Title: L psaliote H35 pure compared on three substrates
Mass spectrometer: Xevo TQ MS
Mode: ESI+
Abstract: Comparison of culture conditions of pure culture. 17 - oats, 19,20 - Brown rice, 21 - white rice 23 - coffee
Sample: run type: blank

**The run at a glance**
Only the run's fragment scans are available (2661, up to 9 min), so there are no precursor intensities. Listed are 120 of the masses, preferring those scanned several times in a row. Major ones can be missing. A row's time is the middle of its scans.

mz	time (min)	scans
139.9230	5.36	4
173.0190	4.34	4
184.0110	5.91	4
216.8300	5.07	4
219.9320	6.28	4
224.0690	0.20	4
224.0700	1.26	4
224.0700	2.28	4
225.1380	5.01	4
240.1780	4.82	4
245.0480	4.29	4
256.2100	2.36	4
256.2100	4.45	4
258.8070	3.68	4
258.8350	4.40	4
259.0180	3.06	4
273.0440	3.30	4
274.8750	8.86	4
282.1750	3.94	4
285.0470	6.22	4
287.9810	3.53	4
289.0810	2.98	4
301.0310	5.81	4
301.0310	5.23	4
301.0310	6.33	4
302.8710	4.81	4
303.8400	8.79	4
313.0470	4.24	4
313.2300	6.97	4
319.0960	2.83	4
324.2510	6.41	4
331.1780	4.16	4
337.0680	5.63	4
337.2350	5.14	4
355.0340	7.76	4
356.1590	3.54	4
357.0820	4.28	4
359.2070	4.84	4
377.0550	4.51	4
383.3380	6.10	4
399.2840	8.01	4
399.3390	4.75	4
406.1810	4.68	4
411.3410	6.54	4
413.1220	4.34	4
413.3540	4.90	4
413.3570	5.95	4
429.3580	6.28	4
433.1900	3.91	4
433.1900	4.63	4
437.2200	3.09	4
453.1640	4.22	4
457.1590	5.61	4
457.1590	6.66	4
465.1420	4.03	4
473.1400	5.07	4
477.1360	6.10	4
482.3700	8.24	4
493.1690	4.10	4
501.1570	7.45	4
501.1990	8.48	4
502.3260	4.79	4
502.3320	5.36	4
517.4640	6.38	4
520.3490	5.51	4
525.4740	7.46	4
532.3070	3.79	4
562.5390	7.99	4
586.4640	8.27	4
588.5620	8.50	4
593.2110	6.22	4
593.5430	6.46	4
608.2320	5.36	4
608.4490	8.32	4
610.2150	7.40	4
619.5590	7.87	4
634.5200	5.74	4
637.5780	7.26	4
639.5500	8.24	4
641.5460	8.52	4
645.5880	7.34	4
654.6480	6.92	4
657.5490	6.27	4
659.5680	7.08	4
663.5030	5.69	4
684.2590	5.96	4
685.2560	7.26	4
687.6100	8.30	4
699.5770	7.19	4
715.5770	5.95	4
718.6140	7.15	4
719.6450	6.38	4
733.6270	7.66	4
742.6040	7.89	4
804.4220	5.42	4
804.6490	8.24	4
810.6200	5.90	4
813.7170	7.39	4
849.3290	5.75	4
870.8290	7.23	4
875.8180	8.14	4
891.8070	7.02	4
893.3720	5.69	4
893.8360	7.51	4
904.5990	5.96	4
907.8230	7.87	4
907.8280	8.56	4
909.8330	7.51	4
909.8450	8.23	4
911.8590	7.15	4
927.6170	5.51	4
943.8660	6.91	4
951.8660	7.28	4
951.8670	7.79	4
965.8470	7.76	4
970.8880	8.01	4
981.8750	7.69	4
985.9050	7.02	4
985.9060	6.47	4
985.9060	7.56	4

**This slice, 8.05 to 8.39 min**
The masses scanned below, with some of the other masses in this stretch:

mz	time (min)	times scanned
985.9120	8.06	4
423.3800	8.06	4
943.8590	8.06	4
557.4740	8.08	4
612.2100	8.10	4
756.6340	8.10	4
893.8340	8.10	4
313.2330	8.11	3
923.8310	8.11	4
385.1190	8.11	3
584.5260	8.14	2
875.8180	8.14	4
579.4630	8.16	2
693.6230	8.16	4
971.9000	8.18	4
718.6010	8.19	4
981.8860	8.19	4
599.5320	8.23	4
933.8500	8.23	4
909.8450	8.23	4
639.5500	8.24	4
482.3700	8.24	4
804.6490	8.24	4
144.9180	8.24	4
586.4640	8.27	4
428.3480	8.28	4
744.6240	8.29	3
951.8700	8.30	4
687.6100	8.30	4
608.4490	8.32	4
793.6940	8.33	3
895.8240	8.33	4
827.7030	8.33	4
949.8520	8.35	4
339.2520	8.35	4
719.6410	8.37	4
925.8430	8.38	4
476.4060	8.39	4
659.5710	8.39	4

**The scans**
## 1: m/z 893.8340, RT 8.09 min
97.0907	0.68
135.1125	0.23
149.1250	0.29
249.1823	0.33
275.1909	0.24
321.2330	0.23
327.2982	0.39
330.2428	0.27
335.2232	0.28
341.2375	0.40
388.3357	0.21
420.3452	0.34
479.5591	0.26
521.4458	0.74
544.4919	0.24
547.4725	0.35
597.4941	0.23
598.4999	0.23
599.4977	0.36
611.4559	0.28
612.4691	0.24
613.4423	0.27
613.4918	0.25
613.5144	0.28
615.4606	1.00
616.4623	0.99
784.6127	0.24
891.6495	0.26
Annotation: Best ion formula, uncertain: C60H109O4+. Some main peaks are unassigned, so the spectrum may be mixed.

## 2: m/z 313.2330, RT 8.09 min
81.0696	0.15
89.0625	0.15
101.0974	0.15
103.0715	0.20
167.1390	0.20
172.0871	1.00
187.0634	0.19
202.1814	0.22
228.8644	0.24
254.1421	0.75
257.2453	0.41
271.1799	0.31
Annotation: Not annotated.

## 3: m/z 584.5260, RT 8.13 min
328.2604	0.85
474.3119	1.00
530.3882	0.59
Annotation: Best ion formula, uncertain: C35H70NO5+.

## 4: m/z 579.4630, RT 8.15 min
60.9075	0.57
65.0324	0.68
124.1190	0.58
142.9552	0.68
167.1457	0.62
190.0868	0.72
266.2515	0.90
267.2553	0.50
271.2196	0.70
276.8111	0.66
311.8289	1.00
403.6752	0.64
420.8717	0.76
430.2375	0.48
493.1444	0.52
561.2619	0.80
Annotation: Best ion formula, uncertain: C35H63O6+. A better scan would help confirm this.

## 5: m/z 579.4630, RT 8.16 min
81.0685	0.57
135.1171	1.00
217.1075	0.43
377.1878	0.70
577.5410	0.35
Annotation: Best ion formula, uncertain: C35H63O6+.

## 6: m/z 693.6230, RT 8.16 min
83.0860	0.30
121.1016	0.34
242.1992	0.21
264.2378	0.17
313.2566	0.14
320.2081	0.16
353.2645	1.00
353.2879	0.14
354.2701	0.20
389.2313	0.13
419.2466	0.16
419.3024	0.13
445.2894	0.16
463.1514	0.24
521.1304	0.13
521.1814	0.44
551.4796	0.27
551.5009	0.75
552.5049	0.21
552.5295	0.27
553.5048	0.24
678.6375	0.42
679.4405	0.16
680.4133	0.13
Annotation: Unknown.

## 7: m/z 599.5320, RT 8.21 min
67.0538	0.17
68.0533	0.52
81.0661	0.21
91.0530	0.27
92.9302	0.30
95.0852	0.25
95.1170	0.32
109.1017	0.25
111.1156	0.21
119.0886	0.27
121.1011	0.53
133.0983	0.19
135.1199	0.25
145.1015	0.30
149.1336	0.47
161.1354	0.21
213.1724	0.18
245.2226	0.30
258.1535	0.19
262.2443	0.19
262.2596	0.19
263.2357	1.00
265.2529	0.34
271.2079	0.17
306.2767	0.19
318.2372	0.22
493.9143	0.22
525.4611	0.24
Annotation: No confident match or formula.

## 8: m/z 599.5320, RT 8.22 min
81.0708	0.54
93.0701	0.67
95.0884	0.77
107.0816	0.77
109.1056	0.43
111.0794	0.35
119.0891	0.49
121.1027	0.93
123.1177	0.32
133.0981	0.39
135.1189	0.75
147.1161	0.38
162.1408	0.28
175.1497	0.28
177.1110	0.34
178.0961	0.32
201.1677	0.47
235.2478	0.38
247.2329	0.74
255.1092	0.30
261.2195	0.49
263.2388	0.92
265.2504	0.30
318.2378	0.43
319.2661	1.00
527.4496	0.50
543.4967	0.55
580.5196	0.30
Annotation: Not annotated.

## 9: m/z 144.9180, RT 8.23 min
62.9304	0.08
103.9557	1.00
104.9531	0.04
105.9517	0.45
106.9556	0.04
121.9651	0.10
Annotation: Likely inorganic or metal-containing ion.

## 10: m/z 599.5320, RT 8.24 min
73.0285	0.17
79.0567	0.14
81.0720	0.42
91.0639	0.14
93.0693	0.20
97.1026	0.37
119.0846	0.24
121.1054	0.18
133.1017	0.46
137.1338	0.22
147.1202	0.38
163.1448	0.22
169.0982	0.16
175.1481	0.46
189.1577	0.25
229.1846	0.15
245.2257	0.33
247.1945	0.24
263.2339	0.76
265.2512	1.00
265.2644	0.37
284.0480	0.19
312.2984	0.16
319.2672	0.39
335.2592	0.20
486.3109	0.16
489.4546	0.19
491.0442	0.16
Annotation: Not annotated.

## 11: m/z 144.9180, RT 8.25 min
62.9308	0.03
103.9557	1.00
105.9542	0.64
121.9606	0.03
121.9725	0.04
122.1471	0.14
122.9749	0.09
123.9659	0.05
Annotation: Likely inorganic or metal-containing ion.

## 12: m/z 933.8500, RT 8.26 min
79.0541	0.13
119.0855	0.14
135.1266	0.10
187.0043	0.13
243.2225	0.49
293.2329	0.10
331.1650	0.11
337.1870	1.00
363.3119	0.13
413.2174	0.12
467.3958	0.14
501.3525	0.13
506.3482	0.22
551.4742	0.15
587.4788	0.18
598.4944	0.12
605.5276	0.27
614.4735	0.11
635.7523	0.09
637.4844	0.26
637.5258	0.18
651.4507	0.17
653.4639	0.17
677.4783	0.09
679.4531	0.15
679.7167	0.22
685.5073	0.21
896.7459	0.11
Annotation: Unknown.

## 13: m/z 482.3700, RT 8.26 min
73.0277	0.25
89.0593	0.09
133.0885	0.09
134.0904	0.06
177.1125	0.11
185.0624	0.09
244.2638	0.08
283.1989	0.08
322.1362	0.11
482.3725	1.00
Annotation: Best ion formula, uncertain: C24H52NO8+. The call may need more than this one scan.
Peak formulas, by exact mass: 73.0277 = C3H5O2+ | 89.0593 = C4H9O2+ | 177.1125 = C8H17O4+ | 244.2638 = C15H34NO+ | 482.3725 = C24H52NO8+ precursor

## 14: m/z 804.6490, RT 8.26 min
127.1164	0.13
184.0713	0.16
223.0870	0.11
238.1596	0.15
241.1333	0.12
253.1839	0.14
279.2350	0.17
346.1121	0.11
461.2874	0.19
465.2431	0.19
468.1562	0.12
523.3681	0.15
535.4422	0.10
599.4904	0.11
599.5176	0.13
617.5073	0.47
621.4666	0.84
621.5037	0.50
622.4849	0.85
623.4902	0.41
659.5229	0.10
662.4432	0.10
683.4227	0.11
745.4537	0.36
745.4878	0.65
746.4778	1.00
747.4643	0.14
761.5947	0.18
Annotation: Best ion formula, uncertain: C45H91NO8P+.

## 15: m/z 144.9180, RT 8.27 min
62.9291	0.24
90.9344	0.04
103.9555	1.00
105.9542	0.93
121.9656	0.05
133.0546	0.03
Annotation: Likely inorganic or metal-containing ion.

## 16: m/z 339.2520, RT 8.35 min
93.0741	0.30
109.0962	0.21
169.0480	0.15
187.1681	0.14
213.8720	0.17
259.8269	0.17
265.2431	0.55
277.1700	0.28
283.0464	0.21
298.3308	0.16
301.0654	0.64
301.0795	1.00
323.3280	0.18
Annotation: Best ion formula, uncertain: C20H35O4+. A better scan would help confirm this.

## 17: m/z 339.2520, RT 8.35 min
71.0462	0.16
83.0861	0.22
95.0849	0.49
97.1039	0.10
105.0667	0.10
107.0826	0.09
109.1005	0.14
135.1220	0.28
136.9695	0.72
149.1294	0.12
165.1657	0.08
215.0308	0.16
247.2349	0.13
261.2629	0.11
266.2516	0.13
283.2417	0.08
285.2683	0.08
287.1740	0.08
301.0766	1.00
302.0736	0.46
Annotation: Best ion formula, uncertain: C20H35O4+. A better scan would help confirm this.

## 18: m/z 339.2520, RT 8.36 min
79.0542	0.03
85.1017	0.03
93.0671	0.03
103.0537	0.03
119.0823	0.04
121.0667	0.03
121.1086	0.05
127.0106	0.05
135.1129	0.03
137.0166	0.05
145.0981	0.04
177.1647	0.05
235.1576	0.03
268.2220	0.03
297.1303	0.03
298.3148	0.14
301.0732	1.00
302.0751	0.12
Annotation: Best ion formula, uncertain: C20H35O4+. A better scan would help confirm this.

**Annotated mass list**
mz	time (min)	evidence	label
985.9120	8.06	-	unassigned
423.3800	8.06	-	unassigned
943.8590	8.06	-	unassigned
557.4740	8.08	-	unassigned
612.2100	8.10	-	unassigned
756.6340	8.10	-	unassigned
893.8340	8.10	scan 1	tentatively C60H109O4+ (the spectrum may be mixed)
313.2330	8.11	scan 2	unassigned
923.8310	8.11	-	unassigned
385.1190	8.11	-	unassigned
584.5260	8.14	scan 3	tentatively C35H70NO5+
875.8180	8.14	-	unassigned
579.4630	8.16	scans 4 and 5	tentatively C35H63O6+
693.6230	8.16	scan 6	unassigned
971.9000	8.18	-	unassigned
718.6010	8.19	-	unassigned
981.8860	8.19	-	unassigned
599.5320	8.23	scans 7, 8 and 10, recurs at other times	unassigned (perhaps background, or a peak's tail)
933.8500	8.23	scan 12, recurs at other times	unassigned (perhaps background, or a peak's tail)
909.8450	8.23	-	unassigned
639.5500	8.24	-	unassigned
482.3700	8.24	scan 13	tentatively C24H52NO8+
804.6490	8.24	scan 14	tentatively C45H91NO8P+
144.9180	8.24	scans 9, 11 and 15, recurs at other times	probably an inorganic or metal-containing ion (perhaps background, or a peak's tail)
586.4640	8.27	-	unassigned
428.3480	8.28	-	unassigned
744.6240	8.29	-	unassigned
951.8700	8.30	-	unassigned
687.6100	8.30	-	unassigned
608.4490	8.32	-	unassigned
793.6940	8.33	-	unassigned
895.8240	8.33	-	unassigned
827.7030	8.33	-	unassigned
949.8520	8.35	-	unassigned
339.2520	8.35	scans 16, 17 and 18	tentatively C20H35O4+
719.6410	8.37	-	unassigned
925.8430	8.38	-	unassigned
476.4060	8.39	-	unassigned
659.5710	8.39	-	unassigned